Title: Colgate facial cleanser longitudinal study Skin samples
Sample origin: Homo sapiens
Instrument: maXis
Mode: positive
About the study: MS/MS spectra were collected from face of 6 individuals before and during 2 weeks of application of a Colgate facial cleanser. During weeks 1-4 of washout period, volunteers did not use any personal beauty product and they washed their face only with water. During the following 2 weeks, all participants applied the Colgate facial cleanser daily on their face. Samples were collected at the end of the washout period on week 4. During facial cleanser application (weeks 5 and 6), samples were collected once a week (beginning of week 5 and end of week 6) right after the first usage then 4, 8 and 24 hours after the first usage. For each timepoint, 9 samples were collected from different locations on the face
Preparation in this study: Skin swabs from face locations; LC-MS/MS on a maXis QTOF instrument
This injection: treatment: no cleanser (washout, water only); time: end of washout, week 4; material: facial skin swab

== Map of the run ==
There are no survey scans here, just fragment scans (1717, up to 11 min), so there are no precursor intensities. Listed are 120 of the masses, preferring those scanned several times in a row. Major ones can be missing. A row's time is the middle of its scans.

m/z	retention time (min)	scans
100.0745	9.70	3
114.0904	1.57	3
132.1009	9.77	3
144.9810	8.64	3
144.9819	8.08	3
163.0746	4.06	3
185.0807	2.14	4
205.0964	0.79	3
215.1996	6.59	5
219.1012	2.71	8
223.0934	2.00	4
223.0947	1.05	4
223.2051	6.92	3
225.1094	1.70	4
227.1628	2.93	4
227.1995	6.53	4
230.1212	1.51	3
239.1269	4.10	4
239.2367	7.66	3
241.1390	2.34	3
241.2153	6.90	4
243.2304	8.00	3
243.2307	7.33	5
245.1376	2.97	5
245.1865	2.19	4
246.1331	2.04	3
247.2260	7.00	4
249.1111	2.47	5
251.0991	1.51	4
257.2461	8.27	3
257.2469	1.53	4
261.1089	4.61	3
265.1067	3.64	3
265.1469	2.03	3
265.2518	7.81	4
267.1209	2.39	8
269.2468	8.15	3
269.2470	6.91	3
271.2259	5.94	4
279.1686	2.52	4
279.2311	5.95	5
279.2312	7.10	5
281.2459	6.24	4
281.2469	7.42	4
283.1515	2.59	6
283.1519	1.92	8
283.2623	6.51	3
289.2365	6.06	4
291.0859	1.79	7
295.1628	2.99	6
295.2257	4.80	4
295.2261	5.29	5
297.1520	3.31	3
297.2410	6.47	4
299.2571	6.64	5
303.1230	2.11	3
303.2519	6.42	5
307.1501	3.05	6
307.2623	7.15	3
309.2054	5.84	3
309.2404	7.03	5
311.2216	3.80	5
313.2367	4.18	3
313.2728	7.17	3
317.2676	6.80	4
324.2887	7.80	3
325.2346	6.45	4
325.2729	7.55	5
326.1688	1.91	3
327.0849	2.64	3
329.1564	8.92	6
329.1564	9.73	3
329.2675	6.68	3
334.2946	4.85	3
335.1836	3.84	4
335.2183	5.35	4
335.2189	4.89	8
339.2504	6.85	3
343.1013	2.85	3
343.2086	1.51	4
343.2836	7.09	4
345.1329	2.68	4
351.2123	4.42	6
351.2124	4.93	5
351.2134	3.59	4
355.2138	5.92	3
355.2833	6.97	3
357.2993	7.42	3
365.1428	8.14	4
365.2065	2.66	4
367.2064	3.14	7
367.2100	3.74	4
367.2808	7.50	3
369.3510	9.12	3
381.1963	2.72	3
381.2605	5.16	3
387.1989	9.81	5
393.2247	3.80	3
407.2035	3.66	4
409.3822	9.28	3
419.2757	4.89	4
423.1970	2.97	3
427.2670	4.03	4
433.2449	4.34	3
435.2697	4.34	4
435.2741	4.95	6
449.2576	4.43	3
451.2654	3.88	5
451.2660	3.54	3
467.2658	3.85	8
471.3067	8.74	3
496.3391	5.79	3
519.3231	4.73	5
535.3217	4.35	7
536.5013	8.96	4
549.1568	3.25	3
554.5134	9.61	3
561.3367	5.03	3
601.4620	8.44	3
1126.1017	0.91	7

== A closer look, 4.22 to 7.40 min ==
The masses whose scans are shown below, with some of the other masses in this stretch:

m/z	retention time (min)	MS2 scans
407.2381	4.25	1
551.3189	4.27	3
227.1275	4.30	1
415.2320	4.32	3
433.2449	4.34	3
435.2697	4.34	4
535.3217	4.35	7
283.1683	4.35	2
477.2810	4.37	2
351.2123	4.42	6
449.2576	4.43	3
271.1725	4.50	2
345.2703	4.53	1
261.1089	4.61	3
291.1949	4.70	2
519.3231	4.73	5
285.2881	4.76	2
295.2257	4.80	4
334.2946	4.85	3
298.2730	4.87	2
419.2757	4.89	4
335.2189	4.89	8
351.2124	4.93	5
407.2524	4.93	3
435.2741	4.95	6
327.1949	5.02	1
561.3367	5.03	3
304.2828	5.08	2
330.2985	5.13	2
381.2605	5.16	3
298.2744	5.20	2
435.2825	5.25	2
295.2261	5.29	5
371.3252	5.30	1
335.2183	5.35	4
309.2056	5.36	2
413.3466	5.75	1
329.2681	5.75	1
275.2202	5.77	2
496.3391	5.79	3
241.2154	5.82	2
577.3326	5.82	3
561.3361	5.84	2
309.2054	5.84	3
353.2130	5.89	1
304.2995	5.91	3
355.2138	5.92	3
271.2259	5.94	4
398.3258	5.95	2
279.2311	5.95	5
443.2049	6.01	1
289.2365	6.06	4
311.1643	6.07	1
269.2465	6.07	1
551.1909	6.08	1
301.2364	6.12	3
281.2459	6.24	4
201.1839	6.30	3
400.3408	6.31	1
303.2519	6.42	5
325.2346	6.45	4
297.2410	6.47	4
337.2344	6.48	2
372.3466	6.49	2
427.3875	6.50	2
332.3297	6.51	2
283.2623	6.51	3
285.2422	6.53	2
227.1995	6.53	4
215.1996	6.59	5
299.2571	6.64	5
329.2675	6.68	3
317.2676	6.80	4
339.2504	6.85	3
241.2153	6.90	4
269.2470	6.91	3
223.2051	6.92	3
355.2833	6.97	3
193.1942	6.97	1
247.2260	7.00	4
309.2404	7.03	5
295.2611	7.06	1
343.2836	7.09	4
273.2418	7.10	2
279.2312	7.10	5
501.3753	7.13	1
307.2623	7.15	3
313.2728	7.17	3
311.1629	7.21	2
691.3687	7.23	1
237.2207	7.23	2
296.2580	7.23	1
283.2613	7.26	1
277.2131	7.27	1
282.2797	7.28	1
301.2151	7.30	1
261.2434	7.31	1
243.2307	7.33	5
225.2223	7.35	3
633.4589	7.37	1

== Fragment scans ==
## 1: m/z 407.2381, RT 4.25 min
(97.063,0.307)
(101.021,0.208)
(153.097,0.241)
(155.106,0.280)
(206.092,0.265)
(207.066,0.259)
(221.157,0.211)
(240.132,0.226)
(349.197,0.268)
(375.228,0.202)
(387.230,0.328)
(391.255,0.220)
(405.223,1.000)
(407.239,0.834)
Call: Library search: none. Formula: undetermined. Losses from the precursor: HF to 387.230.

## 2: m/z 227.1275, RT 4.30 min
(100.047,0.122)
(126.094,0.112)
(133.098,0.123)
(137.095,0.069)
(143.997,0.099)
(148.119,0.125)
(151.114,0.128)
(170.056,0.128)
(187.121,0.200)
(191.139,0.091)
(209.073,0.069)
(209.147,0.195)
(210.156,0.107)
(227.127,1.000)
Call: Tentative composition C12H19O4+. This spectrum alone may not be enough to confirm it.

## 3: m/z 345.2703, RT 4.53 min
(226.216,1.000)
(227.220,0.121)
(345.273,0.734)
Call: Likely formula C18H36N2O4 ([M+H]+, ion C18H37N2O4+).
Candidates for C18H36N2O4 [M+H]+, with the chance of each: 49% CCCCCCCCCCCC(=O)NCCN(CCO)CC(=O)O; 4% CCCCCCCCCCCC(=O)N(CCO)CCNCC(=O)O; 47% none of these

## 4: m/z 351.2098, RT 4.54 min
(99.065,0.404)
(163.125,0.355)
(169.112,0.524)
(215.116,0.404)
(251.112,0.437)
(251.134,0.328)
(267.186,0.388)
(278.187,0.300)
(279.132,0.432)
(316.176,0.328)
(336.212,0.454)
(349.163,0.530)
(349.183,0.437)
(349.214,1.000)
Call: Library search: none. Formula: undetermined. By mass alone: 99.065 C3H7N4+.

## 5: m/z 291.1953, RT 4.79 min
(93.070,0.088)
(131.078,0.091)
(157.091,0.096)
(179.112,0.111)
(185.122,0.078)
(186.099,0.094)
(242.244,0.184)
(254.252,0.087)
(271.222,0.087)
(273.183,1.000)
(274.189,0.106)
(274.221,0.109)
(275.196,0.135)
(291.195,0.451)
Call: Fragment formulas: 273.183 C18H25O2+, 93.070 C7H9+. Likely formula C18H26O3 ([M+H]+, ion C18H27O3+).

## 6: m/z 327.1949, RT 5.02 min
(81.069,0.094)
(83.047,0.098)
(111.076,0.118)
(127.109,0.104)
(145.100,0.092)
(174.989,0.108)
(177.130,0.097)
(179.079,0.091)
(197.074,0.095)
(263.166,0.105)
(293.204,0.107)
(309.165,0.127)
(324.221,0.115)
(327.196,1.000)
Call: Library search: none. Formula: undetermined. By mass alone: 145.100 C11H13+.

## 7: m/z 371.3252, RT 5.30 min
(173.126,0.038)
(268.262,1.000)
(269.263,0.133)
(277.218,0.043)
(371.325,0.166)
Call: Ion formula C21H43N2O3+; adduct and structure open.

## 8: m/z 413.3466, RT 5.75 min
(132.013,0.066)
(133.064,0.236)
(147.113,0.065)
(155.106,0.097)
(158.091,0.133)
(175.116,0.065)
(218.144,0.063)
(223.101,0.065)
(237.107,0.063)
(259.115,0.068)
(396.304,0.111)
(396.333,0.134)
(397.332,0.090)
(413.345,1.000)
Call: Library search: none. Formula: undetermined.

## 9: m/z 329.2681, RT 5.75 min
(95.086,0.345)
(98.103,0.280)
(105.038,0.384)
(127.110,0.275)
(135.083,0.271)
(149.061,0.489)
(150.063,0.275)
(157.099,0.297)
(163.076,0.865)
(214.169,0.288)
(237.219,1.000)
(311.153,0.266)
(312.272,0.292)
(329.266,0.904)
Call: Fragment formulas: 237.219 C16H29O+, 157.099 C12H13+, 95.086 C7H11+. Tentative composition C19H37O4+. Some main peaks are unassigned, so the spectrum may be mixed.

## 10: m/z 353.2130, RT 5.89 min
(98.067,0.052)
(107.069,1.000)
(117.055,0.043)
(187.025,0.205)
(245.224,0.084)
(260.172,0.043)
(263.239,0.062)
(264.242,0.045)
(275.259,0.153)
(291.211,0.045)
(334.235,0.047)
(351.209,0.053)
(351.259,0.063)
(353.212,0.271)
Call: Likely formula C18H34O3S ([M+Na]+, ion C18H34NaO3S+). Another ion of the same compound would help confirm this.

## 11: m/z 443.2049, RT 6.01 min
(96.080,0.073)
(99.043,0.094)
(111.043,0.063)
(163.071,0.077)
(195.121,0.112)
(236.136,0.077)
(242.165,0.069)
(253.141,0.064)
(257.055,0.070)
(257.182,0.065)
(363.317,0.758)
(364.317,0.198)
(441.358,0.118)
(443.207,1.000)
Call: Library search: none. Formula: undetermined.

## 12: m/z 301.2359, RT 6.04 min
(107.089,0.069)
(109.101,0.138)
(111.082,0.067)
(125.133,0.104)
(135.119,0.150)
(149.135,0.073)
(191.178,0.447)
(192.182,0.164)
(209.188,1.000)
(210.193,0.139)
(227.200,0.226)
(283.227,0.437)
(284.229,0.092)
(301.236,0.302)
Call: Assigned ions: 283.227 C17H31O3+, 227.200 C14H27O2+, 209.188 C14H25O+, 191.178 C14H23+. Ion formula C17H33O4+; adduct and structure open. Class: Glycerolipids.

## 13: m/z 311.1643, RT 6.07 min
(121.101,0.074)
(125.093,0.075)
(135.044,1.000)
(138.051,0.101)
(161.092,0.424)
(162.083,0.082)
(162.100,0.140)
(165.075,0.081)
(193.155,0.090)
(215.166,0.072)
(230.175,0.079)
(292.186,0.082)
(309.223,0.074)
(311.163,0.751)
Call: Peaks explained: 135.044 C8H7O2+, 121.101 C9H13+. Tentatively Avobenzone, COc1ccc(C(=O)CC(=O)c2ccc(C(C)(C)C)cc2)cc1 (C20H22O3, [M+H]+). Class: Linear 1,3-diarylpropanoids.
Candidates for C20H22O3 [M+H]+, with the chance of each: 57% Avobenzone, COc1ccc(C(=O)CC(=O)c2ccc(C(C)(C)C)cc2)cc1; 43% none of these

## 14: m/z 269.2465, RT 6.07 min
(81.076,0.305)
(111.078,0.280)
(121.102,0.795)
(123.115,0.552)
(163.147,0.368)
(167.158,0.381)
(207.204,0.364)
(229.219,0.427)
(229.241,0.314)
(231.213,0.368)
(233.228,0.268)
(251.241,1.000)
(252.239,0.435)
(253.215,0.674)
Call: Fragment formulas: 253.215 C16H29O2+, 123.115 C9H15+, 121.102 C9H13+. Tentative composition C17H33O2+. Some main peaks are unassigned, so the spectrum may be mixed.

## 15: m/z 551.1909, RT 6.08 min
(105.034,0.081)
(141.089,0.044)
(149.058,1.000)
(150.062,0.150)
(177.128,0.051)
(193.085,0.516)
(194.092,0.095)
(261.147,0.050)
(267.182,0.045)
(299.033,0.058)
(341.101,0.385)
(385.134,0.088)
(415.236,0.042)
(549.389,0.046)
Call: Tentative composition C30H31O10+. Another ion of the same compound would help confirm this. Some main peaks are unassigned, so the spectrum may be mixed.

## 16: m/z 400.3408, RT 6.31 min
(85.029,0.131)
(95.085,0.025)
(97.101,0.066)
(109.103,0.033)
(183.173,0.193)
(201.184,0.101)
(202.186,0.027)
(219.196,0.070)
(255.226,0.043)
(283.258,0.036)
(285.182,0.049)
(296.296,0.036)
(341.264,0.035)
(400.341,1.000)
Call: Peaks explained: 183.173 C12H23O+, 85.029 C4H5O2+. Ion formula C23H46NO4+; adduct and structure open. Class: Fatty Acyls.

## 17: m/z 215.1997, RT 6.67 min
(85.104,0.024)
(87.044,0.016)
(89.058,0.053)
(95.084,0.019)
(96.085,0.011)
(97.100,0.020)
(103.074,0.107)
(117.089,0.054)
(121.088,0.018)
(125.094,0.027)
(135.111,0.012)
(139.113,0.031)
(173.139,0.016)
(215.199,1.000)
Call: Fragments: 117.089 C6H13O2+, 103.074 C5H11O2+, 97.100 C7H13+, 87.044 C4H7O2+. Likely formula C13H26O2 ([M+H]+, ion C13H27O2+).

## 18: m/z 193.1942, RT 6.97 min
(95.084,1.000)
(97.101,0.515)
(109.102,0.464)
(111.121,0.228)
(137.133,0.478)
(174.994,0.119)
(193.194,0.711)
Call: Assigned ions: 137.133 C10H17+, 97.101 C7H13+, 95.084 C7H11+. Ion formula C14H25+; adduct and structure open.

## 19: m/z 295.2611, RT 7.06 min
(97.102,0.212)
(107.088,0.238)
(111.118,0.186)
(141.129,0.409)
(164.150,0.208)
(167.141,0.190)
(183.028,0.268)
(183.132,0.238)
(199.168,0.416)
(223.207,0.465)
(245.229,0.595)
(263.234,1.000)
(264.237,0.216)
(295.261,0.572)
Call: Assigned product ions: 199.168 C12H23O2+, 167.141 C11H19O+, 97.102 C7H13+. Tentative composition C19H35O2+.

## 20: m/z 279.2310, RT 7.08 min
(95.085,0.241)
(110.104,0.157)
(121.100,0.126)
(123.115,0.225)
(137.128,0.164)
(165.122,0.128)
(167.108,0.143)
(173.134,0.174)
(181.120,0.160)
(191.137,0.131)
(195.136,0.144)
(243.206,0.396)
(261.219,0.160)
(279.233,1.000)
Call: Fragments: 261.219 C18H29O+, 195.136 C12H19O2+, 123.115 C9H15+, 121.100 C9H13+, 95.085 C7H11+. Ion formula C18H31O2+; adduct and structure open.

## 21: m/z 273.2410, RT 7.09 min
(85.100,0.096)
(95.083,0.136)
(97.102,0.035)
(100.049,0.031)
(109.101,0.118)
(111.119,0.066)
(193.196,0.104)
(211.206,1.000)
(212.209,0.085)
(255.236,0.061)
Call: Ion formula C16H33O3+; adduct and structure open. A better scan would help confirm this.
Candidates for C16H32O3 [M+H]+, with the chance of each: 22% hydroxyhexadecanoate, CCCCCCCCCCCCCCC(O)C(=O)O; 6% 10-(1,3-dioxolan-2-yl)-4-ethyl-8-methyldecan-1-ol, CCC(CCCO)CCCC(C)CCC1OCCO1; 4% Jalapinolic acid, CCCCCC(O)CCCCCCCCCC(=O)O; 68% none of these

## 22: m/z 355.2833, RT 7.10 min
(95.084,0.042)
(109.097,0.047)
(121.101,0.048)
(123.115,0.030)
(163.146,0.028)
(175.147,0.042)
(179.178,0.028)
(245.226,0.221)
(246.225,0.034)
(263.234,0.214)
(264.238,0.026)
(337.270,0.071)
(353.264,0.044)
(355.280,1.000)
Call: Fragments: 263.234 C18H31O+, 245.226 C18H29+. [M+H]+ of C21H38O4. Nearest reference: MG 18:2; the fit is partial. Belongs to monoacylglycerol.

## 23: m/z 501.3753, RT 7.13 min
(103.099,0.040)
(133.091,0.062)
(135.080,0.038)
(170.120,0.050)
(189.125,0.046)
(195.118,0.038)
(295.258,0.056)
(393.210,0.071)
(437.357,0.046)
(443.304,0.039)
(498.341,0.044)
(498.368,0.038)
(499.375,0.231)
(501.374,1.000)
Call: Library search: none. Formula: undetermined. Losses from the precursor: CH2O2 + H2O to 437.357. By mass alone: 103.099 C3H11N4+.

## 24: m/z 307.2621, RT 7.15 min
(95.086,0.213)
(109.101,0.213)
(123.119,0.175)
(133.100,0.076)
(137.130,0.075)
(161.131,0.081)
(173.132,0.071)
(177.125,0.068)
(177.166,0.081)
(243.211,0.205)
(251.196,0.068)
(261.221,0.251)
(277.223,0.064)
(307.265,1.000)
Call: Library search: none. Formula candidates: C20H35O2+ 0.69. The first would be C20H34O2 as [M+H]+. Losses from the precursor: C2H6O to 261.221. By mass alone: 109.101 C8H13+, 95.086 C7H11+.

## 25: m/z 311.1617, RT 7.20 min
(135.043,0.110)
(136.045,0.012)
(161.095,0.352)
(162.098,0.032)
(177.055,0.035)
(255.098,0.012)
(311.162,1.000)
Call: Diagnostic: 135.043 methylenedioxybenzyl or methoxybenzoyl. Putatively Avobenzone (C20H22O3, [M+H]+): COc1ccc(C(=O)CC(=O)c2ccc(C(C)(C)C)cc2)cc1. Class: Phenylpropanoids and polyketides / Linear 1,3-diarylpropanoids.

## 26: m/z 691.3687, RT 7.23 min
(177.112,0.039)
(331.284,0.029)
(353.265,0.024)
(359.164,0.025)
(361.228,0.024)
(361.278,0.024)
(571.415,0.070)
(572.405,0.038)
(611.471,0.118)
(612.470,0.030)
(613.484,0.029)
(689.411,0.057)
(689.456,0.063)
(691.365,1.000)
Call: Tentative composition C35H56NaO12+. A better scan would help confirm this.

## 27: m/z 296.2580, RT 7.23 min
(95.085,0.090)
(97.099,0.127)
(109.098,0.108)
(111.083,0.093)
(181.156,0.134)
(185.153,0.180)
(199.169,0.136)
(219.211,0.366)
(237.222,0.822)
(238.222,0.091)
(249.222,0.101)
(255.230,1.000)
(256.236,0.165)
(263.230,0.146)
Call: Tentative composition C18H34NO2+. A better scan would help confirm this.

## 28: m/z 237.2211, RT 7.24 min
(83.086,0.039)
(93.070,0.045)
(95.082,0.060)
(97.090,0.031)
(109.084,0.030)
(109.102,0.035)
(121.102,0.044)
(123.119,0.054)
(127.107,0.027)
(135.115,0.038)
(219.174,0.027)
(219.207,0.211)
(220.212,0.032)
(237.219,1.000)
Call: Fragments: 135.115 C10H15+, 121.102 C9H13+, 93.070 C7H9+, 83.086 C6H11+. Ion formula C16H29O+; adduct and structure open.

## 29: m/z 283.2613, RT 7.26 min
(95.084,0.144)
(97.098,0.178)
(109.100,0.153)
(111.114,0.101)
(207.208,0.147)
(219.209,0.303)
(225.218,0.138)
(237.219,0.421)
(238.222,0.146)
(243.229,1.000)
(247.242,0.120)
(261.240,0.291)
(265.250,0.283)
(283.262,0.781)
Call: Peaks explained: 243.229 C15H31O2+, 237.219 C16H29O+. Ion formula C18H35O2+; adduct and structure open. Class: Fatty Acyls.

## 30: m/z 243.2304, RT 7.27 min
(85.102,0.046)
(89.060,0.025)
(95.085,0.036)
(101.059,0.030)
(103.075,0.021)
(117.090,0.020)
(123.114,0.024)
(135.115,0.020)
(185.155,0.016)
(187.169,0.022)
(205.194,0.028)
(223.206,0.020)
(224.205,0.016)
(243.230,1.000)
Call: Assigned ions: 95.085 C7H11+, 85.102 C6H13+. Ion formula C15H31O2+; adduct and structure open.

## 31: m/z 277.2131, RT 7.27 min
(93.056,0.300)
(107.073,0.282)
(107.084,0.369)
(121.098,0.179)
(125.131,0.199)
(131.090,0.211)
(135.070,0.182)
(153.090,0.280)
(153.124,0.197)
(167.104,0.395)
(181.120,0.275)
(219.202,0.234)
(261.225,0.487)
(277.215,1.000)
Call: Tentative composition C16H30NaO2+. A better scan would help confirm this.

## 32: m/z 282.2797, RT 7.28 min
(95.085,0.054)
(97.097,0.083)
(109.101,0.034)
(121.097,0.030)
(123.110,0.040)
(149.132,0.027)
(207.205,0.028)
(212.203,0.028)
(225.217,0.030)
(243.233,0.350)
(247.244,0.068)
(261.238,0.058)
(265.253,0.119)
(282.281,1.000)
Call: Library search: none. Formula: undetermined. Losses from the precursor: NH3 to 265.253. By mass alone: 109.101 C8H13+.

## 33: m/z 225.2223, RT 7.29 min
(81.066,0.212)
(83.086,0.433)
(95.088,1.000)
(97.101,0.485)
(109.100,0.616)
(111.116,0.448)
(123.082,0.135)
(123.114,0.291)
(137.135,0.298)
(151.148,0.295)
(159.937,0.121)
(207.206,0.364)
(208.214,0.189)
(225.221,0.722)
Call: Ion formula C15H29O+; adduct and structure open. A better scan would help confirm this.

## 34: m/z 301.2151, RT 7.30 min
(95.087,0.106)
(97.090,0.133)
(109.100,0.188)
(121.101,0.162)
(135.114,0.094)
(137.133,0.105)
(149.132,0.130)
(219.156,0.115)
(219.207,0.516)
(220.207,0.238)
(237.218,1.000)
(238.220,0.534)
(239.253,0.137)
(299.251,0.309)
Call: Assigned ions: 149.132 C11H17+, 137.133 C10H17+, 121.101 C9H13+, 109.100 C8H13+. Tentative composition C20H29O2+. Some main peaks are unassigned, so the spectrum may be mixed.

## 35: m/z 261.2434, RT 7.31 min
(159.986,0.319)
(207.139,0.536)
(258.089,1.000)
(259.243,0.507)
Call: Tentative composition C15H33O3+. A better scan would help confirm this.

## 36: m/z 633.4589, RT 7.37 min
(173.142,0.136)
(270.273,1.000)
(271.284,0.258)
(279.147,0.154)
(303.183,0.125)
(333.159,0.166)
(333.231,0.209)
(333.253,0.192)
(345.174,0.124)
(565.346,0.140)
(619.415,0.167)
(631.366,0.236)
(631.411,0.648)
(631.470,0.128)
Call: Tentative composition C32H66NaO10+. Another ion of the same compound would help confirm this. Some main peaks are unassigned, so the spectrum may be mixed.

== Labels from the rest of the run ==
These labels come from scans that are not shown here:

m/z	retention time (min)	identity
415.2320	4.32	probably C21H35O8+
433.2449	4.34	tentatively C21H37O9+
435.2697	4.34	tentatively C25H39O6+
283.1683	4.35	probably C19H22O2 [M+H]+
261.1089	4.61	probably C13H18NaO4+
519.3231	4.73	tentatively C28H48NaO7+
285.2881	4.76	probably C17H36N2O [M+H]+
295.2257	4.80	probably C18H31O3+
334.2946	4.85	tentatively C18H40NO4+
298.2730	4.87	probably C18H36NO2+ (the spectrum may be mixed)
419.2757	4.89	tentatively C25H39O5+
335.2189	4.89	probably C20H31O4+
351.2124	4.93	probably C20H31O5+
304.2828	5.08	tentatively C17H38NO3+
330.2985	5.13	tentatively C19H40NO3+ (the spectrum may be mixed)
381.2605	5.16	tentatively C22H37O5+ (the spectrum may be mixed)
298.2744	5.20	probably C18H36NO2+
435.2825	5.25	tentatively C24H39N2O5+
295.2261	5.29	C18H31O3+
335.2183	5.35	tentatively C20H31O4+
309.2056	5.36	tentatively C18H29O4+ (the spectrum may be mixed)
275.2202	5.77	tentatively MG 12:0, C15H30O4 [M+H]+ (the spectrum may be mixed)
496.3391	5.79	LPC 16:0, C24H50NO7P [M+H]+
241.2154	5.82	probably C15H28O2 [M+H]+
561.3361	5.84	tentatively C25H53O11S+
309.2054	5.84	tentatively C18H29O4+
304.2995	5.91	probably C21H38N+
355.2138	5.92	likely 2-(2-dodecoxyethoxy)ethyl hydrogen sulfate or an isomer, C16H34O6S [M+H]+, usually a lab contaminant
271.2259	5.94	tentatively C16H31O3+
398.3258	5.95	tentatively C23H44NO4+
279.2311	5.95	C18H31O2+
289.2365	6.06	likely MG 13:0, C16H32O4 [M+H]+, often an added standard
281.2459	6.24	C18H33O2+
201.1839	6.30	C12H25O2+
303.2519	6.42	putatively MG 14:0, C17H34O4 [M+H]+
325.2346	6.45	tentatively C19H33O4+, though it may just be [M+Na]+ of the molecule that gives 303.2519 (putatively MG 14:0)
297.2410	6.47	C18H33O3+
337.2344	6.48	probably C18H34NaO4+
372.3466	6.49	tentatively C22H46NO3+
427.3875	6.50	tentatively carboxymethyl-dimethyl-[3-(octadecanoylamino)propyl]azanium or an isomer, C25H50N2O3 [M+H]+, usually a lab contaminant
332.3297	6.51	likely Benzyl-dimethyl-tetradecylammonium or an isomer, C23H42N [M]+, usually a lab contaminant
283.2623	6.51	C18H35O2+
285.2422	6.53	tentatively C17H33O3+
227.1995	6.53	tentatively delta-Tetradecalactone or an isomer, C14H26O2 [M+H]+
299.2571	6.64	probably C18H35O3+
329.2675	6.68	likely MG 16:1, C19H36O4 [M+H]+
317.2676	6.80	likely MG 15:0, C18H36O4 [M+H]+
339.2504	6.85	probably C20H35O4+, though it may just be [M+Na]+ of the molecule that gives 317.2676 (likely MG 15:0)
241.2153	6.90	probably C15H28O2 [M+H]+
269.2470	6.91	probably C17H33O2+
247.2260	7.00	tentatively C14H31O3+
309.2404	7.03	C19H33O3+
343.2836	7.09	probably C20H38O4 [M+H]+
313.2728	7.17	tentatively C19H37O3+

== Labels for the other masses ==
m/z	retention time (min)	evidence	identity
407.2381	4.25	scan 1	unassigned
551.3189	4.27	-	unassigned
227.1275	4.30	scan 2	tentatively C12H19O4+
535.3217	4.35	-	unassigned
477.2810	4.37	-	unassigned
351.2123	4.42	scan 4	unassigned
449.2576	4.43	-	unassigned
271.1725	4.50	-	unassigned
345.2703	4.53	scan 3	probably C18H36N2O4 [M+H]+
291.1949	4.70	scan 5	probably C18H26O3 [M+H]+
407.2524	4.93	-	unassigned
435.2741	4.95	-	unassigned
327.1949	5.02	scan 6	unassigned
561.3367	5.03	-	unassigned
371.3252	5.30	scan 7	C21H43N2O3+
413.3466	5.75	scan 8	unassigned
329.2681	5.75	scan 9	tentatively C19H37O4+ (the spectrum may be mixed)
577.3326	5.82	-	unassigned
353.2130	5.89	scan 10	probably C18H34O3S [M+Na]+
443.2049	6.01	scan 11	unassigned
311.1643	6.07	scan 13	tentatively Avobenzone, C20H22O3 [M+H]+
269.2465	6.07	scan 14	tentatively C17H33O2+ (the spectrum may be mixed)
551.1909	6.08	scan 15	tentatively C30H31O10+ (the spectrum may be mixed)
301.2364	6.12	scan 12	C17H33O4+
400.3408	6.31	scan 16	C23H46NO4+
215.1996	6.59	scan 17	probably C13H26O2 [M+H]+
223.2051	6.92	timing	probably [M+H-H2O]+ of the molecule that gives 241.2153 (C15H28O2)
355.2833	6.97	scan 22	tentatively MG 18:2 or an isomer, C21H38O4 [M+H]+
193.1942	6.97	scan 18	C14H25+
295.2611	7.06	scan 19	tentatively C19H35O2+
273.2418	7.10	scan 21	probably C16H33O3+
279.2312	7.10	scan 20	probably C18H31O2+
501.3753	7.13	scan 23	unassigned
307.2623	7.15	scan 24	unassigned
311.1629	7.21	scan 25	putatively Avobenzone, C20H22O3 [M+H]+
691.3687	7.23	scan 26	tentatively C35H56NaO12+
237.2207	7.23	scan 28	probably C16H29O+
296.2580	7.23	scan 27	tentatively C18H34NO2+
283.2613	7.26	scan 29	C18H35O2+
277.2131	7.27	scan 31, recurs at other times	tentatively C16H30NaO2+ (perhaps background, or a peak's tail)
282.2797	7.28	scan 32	unassigned
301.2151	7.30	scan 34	tentatively C20H29O2+ (the spectrum may be mixed)
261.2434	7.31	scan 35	tentatively C15H33O3+
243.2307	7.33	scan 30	probably C15H31O2+
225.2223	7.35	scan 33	probably C15H29O+
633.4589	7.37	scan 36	tentatively C32H66NaO10+ (the spectrum may be mixed)

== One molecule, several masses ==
- At 6.90 min, 2 masses probably come from one molecule, C15H28O2: 241.2153 [M+H]+ and 223.2051 [M+H-H2O]+.